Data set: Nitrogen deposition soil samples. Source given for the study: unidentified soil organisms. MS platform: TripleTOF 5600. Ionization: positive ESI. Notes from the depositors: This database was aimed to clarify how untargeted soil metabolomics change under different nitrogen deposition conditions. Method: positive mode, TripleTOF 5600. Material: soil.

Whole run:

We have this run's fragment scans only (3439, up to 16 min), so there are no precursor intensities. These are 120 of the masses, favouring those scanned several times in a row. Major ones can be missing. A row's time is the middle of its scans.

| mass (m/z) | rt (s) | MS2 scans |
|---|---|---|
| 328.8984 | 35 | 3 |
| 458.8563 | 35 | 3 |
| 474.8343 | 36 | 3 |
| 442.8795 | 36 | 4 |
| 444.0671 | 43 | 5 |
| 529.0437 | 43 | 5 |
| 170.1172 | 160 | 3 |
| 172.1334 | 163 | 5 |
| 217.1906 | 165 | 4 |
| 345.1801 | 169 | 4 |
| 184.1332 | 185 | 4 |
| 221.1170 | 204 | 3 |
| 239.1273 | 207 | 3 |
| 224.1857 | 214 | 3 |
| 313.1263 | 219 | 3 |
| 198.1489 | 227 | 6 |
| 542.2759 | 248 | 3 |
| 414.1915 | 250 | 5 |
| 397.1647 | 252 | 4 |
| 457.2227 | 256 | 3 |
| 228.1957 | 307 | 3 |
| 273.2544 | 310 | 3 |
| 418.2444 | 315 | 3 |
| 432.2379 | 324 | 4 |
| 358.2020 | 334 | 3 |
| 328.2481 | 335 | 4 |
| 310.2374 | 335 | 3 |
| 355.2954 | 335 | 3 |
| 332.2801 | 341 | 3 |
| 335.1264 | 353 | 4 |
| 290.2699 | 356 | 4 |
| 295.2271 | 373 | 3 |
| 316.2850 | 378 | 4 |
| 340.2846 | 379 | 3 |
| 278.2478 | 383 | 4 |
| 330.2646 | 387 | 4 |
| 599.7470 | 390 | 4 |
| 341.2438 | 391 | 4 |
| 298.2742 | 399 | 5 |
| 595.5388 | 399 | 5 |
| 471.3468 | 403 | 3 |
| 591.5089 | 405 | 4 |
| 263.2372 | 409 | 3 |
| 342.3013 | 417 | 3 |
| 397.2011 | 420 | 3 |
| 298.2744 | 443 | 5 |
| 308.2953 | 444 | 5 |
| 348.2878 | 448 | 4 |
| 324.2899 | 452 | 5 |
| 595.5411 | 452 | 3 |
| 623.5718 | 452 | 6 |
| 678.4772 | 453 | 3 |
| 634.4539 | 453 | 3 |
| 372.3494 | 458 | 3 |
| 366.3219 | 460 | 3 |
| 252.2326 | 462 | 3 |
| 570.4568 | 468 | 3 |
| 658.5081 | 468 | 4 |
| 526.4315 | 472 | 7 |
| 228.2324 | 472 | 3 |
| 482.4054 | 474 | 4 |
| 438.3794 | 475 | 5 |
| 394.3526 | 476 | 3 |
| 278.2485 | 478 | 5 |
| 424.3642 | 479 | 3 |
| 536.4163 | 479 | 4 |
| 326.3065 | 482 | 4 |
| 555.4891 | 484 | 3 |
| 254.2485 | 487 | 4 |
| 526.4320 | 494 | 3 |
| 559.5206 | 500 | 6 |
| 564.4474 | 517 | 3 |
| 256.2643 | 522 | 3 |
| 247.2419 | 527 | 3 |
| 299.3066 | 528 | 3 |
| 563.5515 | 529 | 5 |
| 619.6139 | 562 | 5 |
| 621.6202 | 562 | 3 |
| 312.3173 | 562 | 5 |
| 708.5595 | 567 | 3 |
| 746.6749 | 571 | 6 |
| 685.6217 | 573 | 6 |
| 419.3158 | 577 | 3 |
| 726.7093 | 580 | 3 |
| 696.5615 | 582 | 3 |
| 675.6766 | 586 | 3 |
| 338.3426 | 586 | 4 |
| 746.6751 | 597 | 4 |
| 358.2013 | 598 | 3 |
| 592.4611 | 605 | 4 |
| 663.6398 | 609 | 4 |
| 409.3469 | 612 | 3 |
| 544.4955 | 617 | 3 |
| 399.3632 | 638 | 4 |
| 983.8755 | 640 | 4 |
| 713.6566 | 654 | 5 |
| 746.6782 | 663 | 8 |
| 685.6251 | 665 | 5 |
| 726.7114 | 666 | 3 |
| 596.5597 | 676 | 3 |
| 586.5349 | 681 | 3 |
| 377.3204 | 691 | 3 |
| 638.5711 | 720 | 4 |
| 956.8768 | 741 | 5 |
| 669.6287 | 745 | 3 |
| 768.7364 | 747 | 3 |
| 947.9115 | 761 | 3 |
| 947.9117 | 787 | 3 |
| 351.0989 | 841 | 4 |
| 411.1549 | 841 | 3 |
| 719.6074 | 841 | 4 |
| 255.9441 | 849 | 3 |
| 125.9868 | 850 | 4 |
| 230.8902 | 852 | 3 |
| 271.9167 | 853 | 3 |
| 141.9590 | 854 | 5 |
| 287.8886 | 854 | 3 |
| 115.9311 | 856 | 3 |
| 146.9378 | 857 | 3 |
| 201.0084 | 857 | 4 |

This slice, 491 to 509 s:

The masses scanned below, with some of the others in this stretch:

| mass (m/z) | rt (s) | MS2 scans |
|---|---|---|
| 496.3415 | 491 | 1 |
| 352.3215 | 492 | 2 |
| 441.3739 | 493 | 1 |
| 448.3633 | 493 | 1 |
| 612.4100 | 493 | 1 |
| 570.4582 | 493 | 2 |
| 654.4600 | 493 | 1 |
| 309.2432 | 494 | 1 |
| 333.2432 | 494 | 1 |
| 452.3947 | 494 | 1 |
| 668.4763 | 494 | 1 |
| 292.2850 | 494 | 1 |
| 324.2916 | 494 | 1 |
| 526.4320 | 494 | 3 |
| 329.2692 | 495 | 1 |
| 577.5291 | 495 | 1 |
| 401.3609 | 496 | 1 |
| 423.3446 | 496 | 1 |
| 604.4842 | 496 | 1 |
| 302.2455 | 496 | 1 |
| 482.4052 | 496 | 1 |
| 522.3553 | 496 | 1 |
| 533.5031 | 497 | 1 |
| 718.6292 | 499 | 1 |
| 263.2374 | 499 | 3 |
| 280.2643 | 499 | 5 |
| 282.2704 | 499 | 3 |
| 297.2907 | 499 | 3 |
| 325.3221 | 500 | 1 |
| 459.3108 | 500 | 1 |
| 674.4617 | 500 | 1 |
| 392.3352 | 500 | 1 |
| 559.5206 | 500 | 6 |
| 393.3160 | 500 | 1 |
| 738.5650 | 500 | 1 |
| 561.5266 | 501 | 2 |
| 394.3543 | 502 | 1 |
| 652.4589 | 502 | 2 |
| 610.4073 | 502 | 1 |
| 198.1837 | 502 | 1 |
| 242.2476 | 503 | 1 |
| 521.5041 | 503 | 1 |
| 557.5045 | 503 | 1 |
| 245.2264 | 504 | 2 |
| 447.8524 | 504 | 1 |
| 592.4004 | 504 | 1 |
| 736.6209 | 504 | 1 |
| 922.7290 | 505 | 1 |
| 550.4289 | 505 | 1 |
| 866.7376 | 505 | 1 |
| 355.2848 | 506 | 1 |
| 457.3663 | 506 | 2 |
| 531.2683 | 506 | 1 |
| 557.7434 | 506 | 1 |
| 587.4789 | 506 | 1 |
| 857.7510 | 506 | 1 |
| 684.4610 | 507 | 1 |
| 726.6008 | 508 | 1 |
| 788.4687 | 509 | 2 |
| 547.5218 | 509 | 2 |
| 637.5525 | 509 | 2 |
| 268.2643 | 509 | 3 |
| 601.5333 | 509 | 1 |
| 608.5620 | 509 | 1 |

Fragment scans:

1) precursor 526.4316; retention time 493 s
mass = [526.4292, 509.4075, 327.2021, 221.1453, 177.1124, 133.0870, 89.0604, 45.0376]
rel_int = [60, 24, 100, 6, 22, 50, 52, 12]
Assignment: Likely formula C27H56O8 ([M+NH4]+, ion C27H60NO8+). Likely class: Organooxygen compounds.
Annotated peaks: 327.2021 C14H31O8+ (C13H29N lost) | 509.4075 C27H57O8+ (NH3 lost) | 526.4292 C27H60NO8+ (precursor)

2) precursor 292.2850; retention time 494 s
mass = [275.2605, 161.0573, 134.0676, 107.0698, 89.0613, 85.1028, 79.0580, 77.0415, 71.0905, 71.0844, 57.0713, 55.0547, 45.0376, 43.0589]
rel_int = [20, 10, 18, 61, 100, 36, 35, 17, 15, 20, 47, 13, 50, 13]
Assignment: Likely formula C16H34O3 ([M+NH4]+, ion C16H38NO3+). Likely class: Organooxygen compounds.
Annotated peaks: 55.0547 C4H7+ | 57.0713 C4H9+ | 71.0844 C5H11+ | 85.1028 C6H13+ | 107.0698 C4H11O3+ (C12H27N lost) | 275.2605 C16H35O3+ (NH3 lost)
Ranked candidates for C16H34O3 [M+NH4]+: 2-(2-dodecoxyethoxy)ethanol, CCCCCCCCCCCCOCCOCCO 0.41 | not listed 0.59

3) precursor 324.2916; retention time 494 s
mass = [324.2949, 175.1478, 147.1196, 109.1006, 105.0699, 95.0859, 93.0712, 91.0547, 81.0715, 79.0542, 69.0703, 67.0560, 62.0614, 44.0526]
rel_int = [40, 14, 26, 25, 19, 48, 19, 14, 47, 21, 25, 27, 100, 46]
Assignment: N-acylethanolamine; NAE 18:2; C20H37NO2; [M+H]+.
Annotated peaks: 62.0614 C2H8NO+ | 69.0703 C5H9+ | 79.0542 C6H7+ | 81.0715 C6H9+ | 91.0547 C7H7+ | 93.0712 C7H9+ | 95.0859 C7H11+ | 105.0699 C8H9+ | 109.1006 C8H13+ | 175.1478 C13H19+

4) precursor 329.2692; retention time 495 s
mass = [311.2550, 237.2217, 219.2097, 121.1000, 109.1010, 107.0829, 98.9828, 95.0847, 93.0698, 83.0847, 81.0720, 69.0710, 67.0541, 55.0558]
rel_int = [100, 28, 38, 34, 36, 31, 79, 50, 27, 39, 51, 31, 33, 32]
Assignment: The ion is C19H37O4+. Likely class: Glycerolipids.
Annotated peaks: 55.0558 C4H7+ | 67.0541 C5H7+ | 69.0710 C5H9+ | 83.0847 C6H11+ | 93.0698 C7H9+ | 95.0847 C7H11+ | 109.1010 C8H13+ | 121.1000 C9H13+ | 219.2097 C16H27+ | 237.2217 C16H29O+ (C3H8O3 lost)

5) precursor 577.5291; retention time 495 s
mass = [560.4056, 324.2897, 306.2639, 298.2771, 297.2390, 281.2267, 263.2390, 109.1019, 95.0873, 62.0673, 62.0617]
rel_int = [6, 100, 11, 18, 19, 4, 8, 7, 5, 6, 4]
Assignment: Tentative composition C36H69N2O3+. This ion alone may not settle the call.
Annotated peaks: 62.0617 C2H8NO+ | 109.1019 C8H13+ | 263.2390 C18H31O+ | 281.2267 C21H29+ | 298.2771 C18H36NO2+ | 324.2897 C20H38NO2+

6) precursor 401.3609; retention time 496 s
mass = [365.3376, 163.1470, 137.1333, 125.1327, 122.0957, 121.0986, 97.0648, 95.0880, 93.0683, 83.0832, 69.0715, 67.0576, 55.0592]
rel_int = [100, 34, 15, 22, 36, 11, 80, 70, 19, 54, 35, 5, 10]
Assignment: Tentative composition C24H49O4+. This scan alone may not settle the call.

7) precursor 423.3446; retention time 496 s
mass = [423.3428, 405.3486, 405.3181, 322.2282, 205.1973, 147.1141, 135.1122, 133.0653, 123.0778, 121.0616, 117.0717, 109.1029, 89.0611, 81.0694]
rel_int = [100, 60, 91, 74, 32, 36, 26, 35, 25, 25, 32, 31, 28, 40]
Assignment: Tentative composition C24H48NaO4+. This ion alone may not settle the call.

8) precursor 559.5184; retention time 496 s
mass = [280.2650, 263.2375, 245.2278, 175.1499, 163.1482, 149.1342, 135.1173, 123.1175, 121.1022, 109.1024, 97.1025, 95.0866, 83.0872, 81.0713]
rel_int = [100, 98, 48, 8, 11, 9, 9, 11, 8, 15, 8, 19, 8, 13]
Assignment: The ion is C36H67N2O2+.
Annotated peaks: 81.0713 C6H9+ | 83.0872 C6H11+ | 95.0866 C7H11+ | 97.1025 C7H13+ | 109.1024 C8H13+ | 121.1022 C9H13+ | 123.1175 C9H15+ | 135.1173 C10H15+ | 149.1342 C11H17+ | 163.1482 C12H19+ | 175.1499 C13H19+ | 245.2278 C18H29+ | 263.2375 C18H31O+ | 280.2650 C18H34NO+

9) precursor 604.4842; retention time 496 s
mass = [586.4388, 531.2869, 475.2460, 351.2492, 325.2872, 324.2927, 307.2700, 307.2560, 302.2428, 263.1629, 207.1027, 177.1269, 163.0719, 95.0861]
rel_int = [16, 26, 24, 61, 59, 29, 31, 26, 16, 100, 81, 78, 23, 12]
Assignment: Fragments with one fitting formula: 95.0861 C7H11+. Formula: undetermined. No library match.

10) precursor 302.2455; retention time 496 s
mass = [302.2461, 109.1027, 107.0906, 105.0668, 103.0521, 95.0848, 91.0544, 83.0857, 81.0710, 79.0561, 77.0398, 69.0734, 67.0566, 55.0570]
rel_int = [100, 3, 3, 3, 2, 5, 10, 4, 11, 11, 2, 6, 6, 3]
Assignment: A weak lead: FA 18:2 amide, C18H33NO, [M+Na]+. This ion alone may not settle the call.
Annotated peaks: 77.0398 C6H5+ | 81.0710 C6H9+ | 83.0857 C6H11+ | 91.0544 C7H7+ | 109.1027 C8H13+ (C10H20NNaO lost) | 302.2461 C18H33NNaO+ (precursor)

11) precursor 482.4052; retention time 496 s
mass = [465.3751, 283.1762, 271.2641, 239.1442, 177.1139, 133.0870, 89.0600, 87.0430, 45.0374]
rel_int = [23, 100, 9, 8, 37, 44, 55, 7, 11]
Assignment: Likely formula C25H52O7 ([M+NH4]+, ion C25H56NO7+). Likely class: Organooxygen compounds.
Annotated peaks: 87.0430 C4H7O2+ | 283.1762 C12H27O7+ (C13H29N lost)
Ranked candidates for C25H52O7 [M+NH4]+: CCCCCCCCCCCCCOCCOCCOCCOCCOCCOCCO 0.28 | CCCCCCCCCCCC(C)OCCOCCOCCOCCOCCOCCO (in silico) 0.06 | not listed 0.66

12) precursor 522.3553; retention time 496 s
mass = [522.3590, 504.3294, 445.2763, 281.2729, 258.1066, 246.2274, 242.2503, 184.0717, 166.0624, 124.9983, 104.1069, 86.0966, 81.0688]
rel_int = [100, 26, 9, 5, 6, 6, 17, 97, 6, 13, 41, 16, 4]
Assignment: Lipid: LPC 18:1 (C26H52NO7P, [M+H]+). The chain is known only by its carbons and double bonds.
Annotated peaks: 81.0688 C6H9+ | 86.0966 C5H12N+ | 104.1069 C5H14NO+ | 166.0624 C5H13NO3P+ | 242.2503 C15H32NO+ | 445.2763 C23H42O6P+ | 522.3590 C26H53NO7P+ (precursor)

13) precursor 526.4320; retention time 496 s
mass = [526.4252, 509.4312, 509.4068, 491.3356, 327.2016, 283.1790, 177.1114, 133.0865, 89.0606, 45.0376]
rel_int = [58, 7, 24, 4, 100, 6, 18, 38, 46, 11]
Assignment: Precursor loses NH3 to 509.4068. Fragments with one fitting formula: 89.0606 C4H9O2+. Possible markers: 89.0606 (polyethylene glycol unit). Formula: undetermined. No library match.

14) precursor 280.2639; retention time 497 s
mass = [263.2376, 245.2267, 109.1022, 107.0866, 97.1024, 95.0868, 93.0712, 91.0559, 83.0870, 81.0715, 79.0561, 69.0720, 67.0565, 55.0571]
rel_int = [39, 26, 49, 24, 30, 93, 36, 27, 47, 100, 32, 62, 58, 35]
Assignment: The ion is C18H34NO+. Likely class: Fatty Acyls.
Annotated peaks: 81.0715 C6H9+ (C12H25NO lost) | 83.0870 C6H11+ (C12H23NO lost) | 91.0559 C7H7+ | 93.0712 C7H9+ (C11H25NO lost) | 95.0868 C7H11+ (C11H23NO lost) | 97.1024 C7H13+ (C11H21NO lost) | 107.0866 C8H11+ (C10H23NO lost) | 109.1022 C8H13+ (C10H21NO lost) | 245.2267 C18H29+ (H2O + NH3 lost) | 263.2376 C18H31O+ (NH3 lost)

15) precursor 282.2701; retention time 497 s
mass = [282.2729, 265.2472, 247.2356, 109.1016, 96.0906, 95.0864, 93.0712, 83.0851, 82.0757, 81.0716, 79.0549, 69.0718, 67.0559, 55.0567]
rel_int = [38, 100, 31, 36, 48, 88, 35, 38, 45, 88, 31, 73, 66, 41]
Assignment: Tentative composition C18H34NO+. The selected precursor is its M+2 isotope peak.

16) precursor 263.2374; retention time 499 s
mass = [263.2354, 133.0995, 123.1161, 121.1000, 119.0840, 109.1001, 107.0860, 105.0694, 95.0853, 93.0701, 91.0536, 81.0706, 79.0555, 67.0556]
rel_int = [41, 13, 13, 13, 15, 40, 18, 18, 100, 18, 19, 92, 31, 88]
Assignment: The ion is C18H31O+. Likely class: Fatty Acyls.
Annotated peaks: 67.0556 C5H7+ (C13H24O lost) | 79.0555 C6H7+ (C12H24O lost) | 81.0706 C6H9+ (C12H22O lost) | 91.0536 C7H7+ (C11H24O lost) | 93.0701 C7H9+ (C11H22O lost) | 95.0853 C7H11+ (C11H20O lost) | 105.0694 C8H9+ (C10H22O lost) | 107.0860 C8H11+ (C10H20O lost) | 109.1001 C8H13+ (C10H18O lost) | 121.1000 C9H13+ (C9H18O lost) | 123.1161 C9H15+ (C9H16O lost) | 263.2354 C18H31O+ (precursor)

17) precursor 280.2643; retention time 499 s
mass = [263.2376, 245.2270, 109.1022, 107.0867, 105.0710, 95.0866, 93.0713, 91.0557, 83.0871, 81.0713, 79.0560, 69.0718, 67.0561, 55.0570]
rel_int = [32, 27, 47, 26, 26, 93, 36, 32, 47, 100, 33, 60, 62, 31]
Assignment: The ion is C18H34NO+.
Annotated peaks: 79.0560 C6H7+ | 81.0713 C6H9+ (C12H25NO lost) | 83.0871 C6H11+ (C12H23NO lost) | 91.0557 C7H7+ | 93.0713 C7H9+ (C11H25NO lost) | 95.0866 C7H11+ (C11H23NO lost) | 105.0710 C8H9+ | 107.0867 C8H11+ (C10H23NO lost) | 109.1022 C8H13+ (C10H21NO lost) | 245.2270 C18H29+ (H2O + NH3 lost) | 263.2376 C18H31O+ (NH3 lost)

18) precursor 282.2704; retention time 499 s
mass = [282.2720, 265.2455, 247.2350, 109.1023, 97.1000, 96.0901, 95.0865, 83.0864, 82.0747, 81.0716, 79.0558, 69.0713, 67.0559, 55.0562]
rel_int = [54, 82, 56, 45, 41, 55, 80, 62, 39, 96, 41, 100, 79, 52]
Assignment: Tentative composition C18H34NO+. The selected precursor is its M+2 isotope peak.

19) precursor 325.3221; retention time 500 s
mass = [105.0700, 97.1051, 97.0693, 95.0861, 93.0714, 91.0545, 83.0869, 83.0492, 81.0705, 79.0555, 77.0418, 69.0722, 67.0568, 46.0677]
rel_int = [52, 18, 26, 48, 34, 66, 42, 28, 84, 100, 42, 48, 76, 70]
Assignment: Fragments with one fitting formula: 95.0861 C7H11+, 93.0714 C7H9+, 91.0545 C7H7+, 83.0869 C6H11+, 81.0705 C6H9+, 79.0555 C6H7+. Possible markers: 91.0545 (benzyl or tropylium). Formula: undetermined. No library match.

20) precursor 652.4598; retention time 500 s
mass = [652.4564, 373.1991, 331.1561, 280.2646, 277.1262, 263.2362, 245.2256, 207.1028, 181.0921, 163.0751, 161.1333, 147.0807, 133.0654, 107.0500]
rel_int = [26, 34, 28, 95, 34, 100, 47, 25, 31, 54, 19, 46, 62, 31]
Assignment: Fragments with one fitting formula: 161.1333 C12H17+. Formula: undetermined. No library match.

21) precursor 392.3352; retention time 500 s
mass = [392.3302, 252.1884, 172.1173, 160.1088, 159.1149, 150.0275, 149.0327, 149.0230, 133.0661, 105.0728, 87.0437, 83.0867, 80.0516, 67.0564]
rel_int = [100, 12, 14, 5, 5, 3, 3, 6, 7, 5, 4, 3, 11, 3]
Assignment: Fragments with one fitting formula: 87.0437 C4H7O2+, 83.0867 C6H11+. Formula: undetermined. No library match.

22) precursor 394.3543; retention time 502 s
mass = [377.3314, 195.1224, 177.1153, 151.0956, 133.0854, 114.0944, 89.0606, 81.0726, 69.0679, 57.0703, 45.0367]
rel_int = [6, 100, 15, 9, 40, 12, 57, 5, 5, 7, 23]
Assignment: Likely formula C21H44O5 ([M+NH4]+, ion C21H48NO5+). Likely class: Organooxygen compounds.
Annotated peaks: 57.0703 C4H9+ | 151.0956 C6H15O4+ | 195.1224 C8H19O5+ (C13H29N lost)
Ranked candidates for C21H44O5 [M+NH4]+: 2-[2-[2-(2-tridecoxyethoxy)ethoxy]ethoxy]ethanol, CCCCCCCCCCCCCOCCOCCOCCOCCO 0.13 | 2-[2-[2-(2-tridecan-7-yloxyethoxy)ethoxy]ethoxy]ethanol, CCCCCCC(CCCCCC)OCCOCCOCCOCCO 0.06 | CCCCCCCCCCCC(C)OCCOCCOCCOCCO (in silico) 0.04 | not listed 0.77

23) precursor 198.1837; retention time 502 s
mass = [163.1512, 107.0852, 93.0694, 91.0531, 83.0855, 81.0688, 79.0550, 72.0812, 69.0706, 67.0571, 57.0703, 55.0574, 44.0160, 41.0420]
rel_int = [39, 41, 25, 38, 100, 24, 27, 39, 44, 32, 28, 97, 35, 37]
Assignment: Likely Azacyclotridecan-2-one, O=C1CCCCCCCCCCCN1 (C12H23NO, [M+H]+).
Annotated peaks: 57.0703 C4H9+ (C8H15NO lost) | 69.0706 C5H9+ (C7H15NO lost) | 72.0812 C4H10N+ (C8H14O lost) | 79.0550 C6H7+ | 81.0688 C6H9+ (C6H15NO lost) | 83.0855 C6H11+ (C6H13NO lost) | 91.0531 C7H7+ | 93.0694 C7H9+ | 107.0852 C8H11+
Ranked candidates for C12H23NO [M+H]+: Azacyclotridecan-2-one, O=C1CCCCCCCCCCCN1 0.71 | not listed 0.29

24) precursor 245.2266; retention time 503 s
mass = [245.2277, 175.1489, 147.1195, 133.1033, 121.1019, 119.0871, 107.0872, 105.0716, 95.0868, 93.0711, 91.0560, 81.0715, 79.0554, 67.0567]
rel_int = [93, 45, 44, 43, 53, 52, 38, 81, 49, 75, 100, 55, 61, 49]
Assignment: The ion is C18H29+.
Annotated peaks: 79.0554 C6H7+ (C12H22 lost) | 81.0715 C6H9+ (C12H20 lost) | 91.0560 C7H7+ (C11H22 lost) | 93.0711 C7H9+ (C11H20 lost) | 95.0868 C7H11+ (C11H18 lost) | 105.0716 C8H9+ (C10H20 lost) | 107.0872 C8H11+ (C10H18 lost) | 119.0871 C9H11+ (C9H18 lost) | 121.1019 C9H13+ (C9H16 lost) | 175.1489 C13H19+ (C5H10 lost) | 245.2277 C18H29+ (precursor)

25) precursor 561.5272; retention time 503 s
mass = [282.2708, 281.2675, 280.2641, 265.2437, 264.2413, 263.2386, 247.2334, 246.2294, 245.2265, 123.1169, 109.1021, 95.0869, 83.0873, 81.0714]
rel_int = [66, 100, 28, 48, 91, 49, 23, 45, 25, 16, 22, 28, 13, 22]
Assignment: Possibly a dimer of the ion at 281.2675. Fragments with one fitting formula: 109.1021 C8H13+, 95.0869 C7H11+, 83.0873 C6H11+, 81.0714 C6H9+. Formula: undetermined. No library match.

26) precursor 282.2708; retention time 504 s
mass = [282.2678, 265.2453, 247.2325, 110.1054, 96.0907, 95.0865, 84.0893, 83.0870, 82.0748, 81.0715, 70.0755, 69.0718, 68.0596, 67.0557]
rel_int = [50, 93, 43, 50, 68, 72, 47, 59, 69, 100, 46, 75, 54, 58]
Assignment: Tentative composition C18H34NO+. The selected precursor is its M+2 isotope peak.

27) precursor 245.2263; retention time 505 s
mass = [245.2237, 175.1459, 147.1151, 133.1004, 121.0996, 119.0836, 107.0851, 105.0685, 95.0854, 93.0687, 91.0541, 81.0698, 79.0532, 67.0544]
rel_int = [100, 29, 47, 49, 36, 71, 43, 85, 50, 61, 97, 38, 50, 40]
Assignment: Fragments with one fitting formula: 67.0544 C5H7+. Formula: undetermined. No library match.

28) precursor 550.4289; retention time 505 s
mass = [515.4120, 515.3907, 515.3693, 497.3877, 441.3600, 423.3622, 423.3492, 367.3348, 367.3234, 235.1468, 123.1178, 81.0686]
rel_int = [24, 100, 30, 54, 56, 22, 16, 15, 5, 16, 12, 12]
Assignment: Precursor loses H2O + NH3 to 515.3907. Fragments with one fitting formula: 123.1178 C9H15+. Candidate ion formulas, none certain: C36H56NO3+ 0.22. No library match.

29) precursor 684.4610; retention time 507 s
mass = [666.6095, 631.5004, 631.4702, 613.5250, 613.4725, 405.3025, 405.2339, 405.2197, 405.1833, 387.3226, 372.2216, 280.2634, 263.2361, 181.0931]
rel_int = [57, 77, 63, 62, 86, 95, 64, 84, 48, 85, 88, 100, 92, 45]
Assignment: Formula: undetermined. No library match.

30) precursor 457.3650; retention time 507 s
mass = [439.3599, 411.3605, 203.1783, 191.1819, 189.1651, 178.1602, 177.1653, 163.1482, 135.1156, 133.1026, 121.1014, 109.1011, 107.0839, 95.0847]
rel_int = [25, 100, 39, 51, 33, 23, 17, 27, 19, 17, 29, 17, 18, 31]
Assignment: The ion is C30H49O3+. Likely class: Prenol lipids.
Annotated peaks: 95.0847 C7H11+ | 109.1011 C8H13+ | 121.1014 C9H13+ | 133.1026 C10H13+ | 163.1482 C12H19+ | 177.1653 C13H21+ | 189.1651 C14H21+ | 203.1783 C15H23+ | 411.3605 C29H47O+ (CH2O2 lost) | 439.3599 C30H47O2+ (H2O lost)

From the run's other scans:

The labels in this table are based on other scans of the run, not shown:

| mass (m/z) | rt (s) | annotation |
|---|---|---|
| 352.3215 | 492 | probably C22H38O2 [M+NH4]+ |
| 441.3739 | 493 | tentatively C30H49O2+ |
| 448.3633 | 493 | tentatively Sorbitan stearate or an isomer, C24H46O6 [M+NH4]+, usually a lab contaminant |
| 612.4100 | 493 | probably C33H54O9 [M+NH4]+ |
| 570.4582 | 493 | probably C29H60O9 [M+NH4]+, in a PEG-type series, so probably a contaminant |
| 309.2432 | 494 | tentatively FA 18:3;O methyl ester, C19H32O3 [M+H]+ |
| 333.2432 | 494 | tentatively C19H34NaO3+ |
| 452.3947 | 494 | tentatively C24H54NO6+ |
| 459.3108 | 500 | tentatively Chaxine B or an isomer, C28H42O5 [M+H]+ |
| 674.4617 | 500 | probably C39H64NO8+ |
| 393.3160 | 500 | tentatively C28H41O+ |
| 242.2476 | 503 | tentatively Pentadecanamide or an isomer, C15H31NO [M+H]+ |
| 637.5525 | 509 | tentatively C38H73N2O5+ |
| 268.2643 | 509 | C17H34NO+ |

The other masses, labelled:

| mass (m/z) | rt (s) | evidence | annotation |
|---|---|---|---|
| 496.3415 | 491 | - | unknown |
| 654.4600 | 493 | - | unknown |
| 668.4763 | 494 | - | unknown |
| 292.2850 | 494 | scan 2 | probably C16H34O3 [M+NH4]+, in a PEG-type series, so probably a contaminant |
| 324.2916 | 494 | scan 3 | NAE 18:2, C20H37NO2 [M+H]+ |
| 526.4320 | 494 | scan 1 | probably C27H56O8 [M+NH4]+, in a PEG-type series, so probably a contaminant |
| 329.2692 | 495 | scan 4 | C19H37O4+ |
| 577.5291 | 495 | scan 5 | tentatively C36H69N2O3+ |
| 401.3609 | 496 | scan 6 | tentatively C24H49O4+ |
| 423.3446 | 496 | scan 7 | tentatively C24H48NaO4+ |
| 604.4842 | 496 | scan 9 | unknown |
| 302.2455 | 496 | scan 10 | tentatively FA 18:2 amide, C18H33NO [M+Na]+ |
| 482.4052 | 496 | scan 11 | probably C25H52O7 [M+NH4]+, in a PEG-type series, so probably a contaminant |
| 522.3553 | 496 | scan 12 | LPC 18:1, C26H52NO7P [M+H]+ |
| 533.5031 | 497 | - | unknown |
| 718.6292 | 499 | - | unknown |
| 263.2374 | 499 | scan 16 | C18H31O+ |
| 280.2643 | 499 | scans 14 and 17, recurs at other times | C18H34NO+ (perhaps background, or a peak's tail) |
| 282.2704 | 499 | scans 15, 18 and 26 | perhaps an isotope peak of C18H34NO+ |
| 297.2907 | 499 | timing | probably [M+NH4]+ of the molecule that gives 302.2455 (tentatively FA 18:2 amide) |
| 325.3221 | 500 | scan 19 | unknown |
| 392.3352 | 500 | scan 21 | unknown |
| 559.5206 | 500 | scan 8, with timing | probably [2M+H]+ of the molecule that gives 302.2455 (tentatively FA 18:2 amide) |
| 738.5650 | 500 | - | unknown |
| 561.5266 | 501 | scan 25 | unknown |
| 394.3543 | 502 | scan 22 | probably C21H44O5 [M+NH4]+, in a PEG-type series, so probably a contaminant |
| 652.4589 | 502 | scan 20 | unknown |
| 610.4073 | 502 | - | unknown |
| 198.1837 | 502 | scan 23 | likely Azacyclotridecan-2-one, C12H23NO [M+H]+, usually a lab contaminant |
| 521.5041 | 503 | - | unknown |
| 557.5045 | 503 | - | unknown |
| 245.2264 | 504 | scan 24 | C18H29+ |
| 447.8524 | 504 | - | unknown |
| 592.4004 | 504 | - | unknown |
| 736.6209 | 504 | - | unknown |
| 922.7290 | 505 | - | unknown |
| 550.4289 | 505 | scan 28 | unknown |
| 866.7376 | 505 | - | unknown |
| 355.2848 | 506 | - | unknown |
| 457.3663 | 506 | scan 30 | C30H49O3+ |
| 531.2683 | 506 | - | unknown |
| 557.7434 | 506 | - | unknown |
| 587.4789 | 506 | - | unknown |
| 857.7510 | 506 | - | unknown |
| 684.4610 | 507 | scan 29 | unknown |
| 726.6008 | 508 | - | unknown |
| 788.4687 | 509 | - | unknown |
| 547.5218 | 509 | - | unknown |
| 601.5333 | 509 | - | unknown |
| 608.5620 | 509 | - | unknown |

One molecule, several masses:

- At 496 s, 3 masses probably come from one molecule, tentatively FA 18:2 amide (C18H33NO): 302.2455 [M+Na]+, 297.2907 [M+NH4]+ and 559.5206 [2M+H]+.